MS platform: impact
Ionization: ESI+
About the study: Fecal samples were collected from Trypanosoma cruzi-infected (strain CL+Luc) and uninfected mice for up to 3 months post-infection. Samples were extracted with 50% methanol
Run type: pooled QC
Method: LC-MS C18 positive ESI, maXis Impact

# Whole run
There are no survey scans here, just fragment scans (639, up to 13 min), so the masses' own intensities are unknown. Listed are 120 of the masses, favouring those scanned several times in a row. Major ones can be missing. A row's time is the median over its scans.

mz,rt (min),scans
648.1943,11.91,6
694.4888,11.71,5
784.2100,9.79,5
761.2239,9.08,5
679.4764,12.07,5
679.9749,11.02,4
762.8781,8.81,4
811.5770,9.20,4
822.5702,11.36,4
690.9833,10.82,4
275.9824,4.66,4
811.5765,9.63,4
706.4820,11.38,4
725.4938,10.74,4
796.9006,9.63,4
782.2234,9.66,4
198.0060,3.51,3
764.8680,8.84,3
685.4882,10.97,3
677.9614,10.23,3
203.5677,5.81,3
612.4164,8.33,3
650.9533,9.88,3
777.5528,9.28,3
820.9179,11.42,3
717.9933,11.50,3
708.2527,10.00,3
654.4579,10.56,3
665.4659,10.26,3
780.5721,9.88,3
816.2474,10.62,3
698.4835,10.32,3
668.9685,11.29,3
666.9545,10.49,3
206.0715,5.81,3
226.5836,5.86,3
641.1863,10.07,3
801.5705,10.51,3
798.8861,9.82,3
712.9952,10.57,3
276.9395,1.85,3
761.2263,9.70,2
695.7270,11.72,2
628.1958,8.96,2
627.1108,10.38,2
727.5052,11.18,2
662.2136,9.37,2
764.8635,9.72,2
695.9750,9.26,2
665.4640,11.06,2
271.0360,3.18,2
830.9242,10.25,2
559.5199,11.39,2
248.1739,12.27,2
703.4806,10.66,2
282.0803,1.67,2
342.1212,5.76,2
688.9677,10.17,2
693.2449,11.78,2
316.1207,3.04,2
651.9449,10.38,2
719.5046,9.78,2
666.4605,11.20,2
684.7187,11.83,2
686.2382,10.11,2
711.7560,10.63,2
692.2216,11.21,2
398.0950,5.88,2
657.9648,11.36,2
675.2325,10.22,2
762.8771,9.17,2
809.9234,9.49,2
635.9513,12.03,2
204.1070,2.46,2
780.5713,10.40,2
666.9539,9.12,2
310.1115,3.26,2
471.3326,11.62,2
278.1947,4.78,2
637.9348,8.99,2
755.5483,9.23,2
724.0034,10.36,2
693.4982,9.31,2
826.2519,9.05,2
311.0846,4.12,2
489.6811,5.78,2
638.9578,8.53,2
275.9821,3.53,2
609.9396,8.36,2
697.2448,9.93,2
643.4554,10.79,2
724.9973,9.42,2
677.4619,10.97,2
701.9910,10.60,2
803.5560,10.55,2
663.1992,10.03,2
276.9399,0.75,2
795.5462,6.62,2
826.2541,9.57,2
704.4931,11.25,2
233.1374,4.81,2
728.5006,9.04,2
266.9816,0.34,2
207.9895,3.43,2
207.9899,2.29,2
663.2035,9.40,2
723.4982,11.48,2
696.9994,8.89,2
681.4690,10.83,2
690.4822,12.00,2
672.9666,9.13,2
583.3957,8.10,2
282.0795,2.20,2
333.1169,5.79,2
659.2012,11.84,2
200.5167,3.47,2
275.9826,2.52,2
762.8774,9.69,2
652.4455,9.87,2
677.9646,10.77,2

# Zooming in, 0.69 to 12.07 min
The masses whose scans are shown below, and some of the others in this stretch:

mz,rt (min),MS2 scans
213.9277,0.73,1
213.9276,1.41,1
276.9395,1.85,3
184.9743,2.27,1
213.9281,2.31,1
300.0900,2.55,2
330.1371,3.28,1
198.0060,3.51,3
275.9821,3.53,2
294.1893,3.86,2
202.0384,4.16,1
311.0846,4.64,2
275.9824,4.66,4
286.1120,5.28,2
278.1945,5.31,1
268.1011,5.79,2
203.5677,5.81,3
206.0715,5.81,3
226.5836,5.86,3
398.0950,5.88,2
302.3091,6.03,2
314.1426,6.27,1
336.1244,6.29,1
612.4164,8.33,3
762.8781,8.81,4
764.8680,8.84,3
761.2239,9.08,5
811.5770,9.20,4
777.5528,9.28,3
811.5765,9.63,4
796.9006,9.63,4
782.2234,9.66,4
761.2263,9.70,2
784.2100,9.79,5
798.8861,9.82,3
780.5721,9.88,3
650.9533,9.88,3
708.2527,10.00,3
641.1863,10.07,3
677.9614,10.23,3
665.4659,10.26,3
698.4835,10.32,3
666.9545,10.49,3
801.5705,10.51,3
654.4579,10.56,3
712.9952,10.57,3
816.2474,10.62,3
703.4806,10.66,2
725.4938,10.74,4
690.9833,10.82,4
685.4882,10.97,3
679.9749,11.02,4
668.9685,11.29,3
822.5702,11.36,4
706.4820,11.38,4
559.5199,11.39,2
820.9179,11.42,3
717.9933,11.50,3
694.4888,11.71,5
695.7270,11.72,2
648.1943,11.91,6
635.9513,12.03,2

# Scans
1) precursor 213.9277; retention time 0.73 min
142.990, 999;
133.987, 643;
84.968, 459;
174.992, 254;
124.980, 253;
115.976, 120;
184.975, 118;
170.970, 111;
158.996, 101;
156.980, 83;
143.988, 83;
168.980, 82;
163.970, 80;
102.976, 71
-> Likely inorganic or metal-containing ion. (p = 0.80)

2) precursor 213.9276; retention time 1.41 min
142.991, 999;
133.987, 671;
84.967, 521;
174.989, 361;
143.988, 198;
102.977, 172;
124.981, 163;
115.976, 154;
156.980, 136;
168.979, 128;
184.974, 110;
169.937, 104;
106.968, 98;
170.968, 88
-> Likely inorganic or metal-containing ion. (p = 0.80)

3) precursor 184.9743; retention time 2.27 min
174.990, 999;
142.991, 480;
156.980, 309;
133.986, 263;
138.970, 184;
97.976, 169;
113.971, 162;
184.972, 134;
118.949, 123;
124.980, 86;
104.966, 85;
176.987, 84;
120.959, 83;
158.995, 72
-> Likely inorganic or metal-containing ion. (p = 0.80)

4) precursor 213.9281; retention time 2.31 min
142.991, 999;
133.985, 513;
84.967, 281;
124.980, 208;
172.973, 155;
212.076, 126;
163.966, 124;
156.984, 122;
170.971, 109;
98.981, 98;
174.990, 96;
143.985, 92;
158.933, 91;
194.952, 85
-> Likely inorganic or metal-containing ion. (p = 0.80)

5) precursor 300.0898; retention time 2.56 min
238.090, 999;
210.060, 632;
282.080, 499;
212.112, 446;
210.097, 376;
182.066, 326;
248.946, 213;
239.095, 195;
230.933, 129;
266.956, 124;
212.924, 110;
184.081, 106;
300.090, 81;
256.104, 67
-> Losses from the precursor: H2O to 282.080. Candidate ion formulas, none certain: C13H18NO5S+ 0.14.

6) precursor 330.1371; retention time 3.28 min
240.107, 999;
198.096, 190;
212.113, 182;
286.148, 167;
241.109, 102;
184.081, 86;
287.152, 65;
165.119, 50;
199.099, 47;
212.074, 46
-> Losses from the precursor: CO2 to 286.148, C5H8O4 to 198.096. Candidate ion formulas, none certain: C15H24NO5S+ 0.30.

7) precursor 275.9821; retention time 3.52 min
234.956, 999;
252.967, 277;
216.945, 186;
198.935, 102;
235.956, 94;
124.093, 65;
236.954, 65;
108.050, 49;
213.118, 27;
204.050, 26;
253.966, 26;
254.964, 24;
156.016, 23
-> Likely inorganic or metal-containing ion. (p = 0.80)

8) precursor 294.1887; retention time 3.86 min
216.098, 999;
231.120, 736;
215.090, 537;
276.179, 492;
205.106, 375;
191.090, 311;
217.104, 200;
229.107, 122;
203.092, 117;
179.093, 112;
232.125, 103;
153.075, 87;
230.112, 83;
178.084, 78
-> Losses from the precursor: H2O to 276.179. Candidate ion formulas, none certain: C17H28NOS+ 0.79. The first would be C17H27NOS as [M+H]+. Under C17H28NOS+: peaks explained: 276.179 C17H26NS+, 231.120 C15H19S+, 205.106 C13H17S+, 191.090 C12H15S+, 153.075 C9H13S+.

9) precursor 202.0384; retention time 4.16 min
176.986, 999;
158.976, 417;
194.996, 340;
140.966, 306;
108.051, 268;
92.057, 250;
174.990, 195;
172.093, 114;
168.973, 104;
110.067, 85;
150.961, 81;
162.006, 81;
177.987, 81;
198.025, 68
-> Likely inorganic or metal-containing ion. (p = 0.80)

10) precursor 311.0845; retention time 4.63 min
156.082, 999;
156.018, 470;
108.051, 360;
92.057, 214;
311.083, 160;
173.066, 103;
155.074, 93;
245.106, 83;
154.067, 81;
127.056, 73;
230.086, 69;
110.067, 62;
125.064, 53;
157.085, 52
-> Likely Sulfadimethoxine, COc1cc(NS(=O)(=O)c2ccc(N)cc2)nc(OC)n1 (C12H14N4O4S, [M+H]+). (p = 0.79). Likely class: Benzene and substituted derivatives.
Annotated peaks:
- m/z 127.056 C10H7+
- m/z 156.082 C11H10N+
- m/z 173.066 C8H13O2S+
- m/z 245.106 C12H13N4O2+ (H2O2S lost)
- m/z 311.083 C12H15N4O4S+ (precursor)
Candidates for C12H14N4O4S [M+H]+, with the chance of each:
- Sulfadimethoxine, COc1cc(NS(=O)(=O)c2ccc(N)cc2)nc(OC)n1, p=0.79
- Sulfadoxine, COc1ncnc(NS(=O)(=O)c2ccc(N)cc2)c1OC, p=0.08
- sulphamoprine, COc1cc(OC)nc(NS(=O)(=O)c2ccc(N)cc2)n1, p=0.07
- none of these, p=0.06

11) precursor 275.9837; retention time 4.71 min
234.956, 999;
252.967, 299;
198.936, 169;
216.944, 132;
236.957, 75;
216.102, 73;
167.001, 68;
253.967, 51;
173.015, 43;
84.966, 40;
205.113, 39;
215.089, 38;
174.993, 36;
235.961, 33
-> Likely inorganic or metal-containing ion. (p = 0.80)

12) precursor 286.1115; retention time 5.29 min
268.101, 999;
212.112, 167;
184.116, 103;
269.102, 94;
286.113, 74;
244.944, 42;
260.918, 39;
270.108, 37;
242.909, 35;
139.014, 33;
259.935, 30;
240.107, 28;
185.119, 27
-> Losses from the precursor: H2O to 268.101, C2H2O3 to 212.112. Candidate ion formulas, none certain: C13H20NO4S+ 0.67. The first would be C13H19NO4S as [M+H]+. Under C13H20NO4S+: fragments: 268.101 C13H18NO3S+, 212.112 C11H18NOS+, 184.116 C10H18NS+.

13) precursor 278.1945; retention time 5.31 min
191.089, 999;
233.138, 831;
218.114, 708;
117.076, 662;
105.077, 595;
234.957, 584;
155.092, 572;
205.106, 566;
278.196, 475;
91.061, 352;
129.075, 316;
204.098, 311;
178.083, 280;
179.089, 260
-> Ion formula probably C20H24N+. A better scan would help confirm this. Some main peaks are unassigned, so the spectrum may be mixed.

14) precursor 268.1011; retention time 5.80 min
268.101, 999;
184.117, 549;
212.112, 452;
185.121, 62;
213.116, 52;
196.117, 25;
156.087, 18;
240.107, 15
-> Candidate ion formulas, none certain: C13H18NO3S+ 0.84. The first would be C13H17NO3S as [M+H]+. Under C13H18NO3S+: fragment formulas: 212.112 C11H18NOS+, 196.117 C11H18NS+, 184.117 C10H18NS+.

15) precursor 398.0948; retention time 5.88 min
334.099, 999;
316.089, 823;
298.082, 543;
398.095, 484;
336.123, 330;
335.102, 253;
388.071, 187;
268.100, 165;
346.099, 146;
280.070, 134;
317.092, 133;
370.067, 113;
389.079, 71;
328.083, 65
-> Candidate ion formulas, none certain: C14H24NO8S2+ 0.11.

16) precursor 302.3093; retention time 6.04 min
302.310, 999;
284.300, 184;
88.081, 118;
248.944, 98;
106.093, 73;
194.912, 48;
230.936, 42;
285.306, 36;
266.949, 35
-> Ion formula probably C18H40NO2+. A better scan would help confirm this.

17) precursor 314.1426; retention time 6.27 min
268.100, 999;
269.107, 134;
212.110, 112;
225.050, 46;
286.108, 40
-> Likely Coumarin 314, CCOC(=O)c1cc2cc3c4c(c2oc1=O)CCCN4CCC3 (C18H19NO4, [M+H]+). (p = 0.89). Likely class: Coumarins and derivatives.
Annotated peaks:
- m/z 212.110 C14H14NO+
- m/z 268.100 C16H14NO3+ (C2H6O lost)
Candidates for C18H19NO4 [M+H]+, with the chance of each:
- Coumarin 314, CCOC(=O)c1cc2cc3c4c(c2oc1=O)CCCN4CCC3, p=0.89
- none of these, p=0.11

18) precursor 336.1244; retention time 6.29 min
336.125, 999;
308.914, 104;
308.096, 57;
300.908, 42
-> Comes out with scan 17, and together they fit one molecule, C18H19NO4, as [M+H]+ there and [M+Na]+ here. So this ion is probably C18H19NNaO4+.

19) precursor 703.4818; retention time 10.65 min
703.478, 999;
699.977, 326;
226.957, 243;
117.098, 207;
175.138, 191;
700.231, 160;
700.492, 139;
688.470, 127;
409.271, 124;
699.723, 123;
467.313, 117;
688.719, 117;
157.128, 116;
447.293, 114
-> Not annotated.

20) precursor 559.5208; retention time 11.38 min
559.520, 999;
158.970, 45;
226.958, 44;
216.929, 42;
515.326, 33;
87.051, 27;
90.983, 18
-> Likely inorganic or metal-containing ion. (p = 0.80)

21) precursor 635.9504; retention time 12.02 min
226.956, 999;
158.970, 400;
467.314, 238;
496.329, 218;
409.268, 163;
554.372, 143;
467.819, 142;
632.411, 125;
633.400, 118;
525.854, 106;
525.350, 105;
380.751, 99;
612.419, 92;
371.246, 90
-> Likely inorganic or metal-containing ion. (p = 0.80)

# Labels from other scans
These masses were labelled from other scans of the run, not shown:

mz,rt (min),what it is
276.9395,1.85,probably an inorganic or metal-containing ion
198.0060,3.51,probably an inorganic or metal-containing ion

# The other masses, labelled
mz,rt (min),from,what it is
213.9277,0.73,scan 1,probably an inorganic or metal-containing ion
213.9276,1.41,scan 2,probably an inorganic or metal-containing ion
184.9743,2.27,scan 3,probably an inorganic or metal-containing ion
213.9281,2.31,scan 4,probably an inorganic or metal-containing ion
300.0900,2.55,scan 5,not assigned
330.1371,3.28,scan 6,not assigned
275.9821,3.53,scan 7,probably an inorganic or metal-containing ion
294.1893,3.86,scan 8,not assigned
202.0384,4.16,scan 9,probably an inorganic or metal-containing ion
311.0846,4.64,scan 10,"likely Sulfadimethoxine, C12H14N4O4S [M+H]+, often an added standard"
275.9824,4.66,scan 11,probably an inorganic or metal-containing ion
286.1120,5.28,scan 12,not assigned
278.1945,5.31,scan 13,tentatively C20H24N+ (the spectrum may be mixed)
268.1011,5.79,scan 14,not assigned
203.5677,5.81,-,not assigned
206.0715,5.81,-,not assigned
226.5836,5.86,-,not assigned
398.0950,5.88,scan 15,not assigned
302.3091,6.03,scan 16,tentatively C18H40NO2+
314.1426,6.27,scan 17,"likely Coumarin 314, C18H19NO4 [M+H]+, usually a lab contaminant"
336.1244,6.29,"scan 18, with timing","probably [M+Na]+ of the molecule that gives 314.1426 (likely Coumarin 314), usually a lab contaminant"
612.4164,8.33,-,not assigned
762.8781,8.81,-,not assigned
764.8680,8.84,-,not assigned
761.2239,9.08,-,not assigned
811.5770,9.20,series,"likely an ethoxylated polymer, in a series with steps of C2H4O"
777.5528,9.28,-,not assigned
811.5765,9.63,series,"likely an ethoxylated polymer, in a series with steps of C2H4O"
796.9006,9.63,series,"likely an ethoxylated polymer, in a series with steps of C2H4O"
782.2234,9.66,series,"likely an ethoxylated polymer, in a series with steps of C2H4O"
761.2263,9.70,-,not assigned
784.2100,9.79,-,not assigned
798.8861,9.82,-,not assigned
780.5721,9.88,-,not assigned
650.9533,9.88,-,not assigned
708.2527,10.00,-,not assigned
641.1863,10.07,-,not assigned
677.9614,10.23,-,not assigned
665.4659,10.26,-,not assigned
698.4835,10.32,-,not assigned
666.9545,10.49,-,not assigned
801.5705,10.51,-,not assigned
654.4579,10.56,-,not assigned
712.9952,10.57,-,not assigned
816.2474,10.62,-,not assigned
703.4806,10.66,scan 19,not assigned
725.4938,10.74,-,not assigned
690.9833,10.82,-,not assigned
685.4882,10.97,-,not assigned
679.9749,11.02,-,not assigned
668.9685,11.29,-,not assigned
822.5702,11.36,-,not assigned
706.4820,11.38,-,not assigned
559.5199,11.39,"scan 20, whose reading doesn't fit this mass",not assigned
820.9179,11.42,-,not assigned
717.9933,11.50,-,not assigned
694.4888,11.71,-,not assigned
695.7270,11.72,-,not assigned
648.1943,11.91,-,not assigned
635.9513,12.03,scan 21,probably an inorganic or metal-containing ion

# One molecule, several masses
- At 6.27 min, 2 masses probably come from one molecule, likely Coumarin 314 (C18H19NO4), usually a lab contaminant: 314.1426 [M+H]+ and 336.1244 [M+Na]+.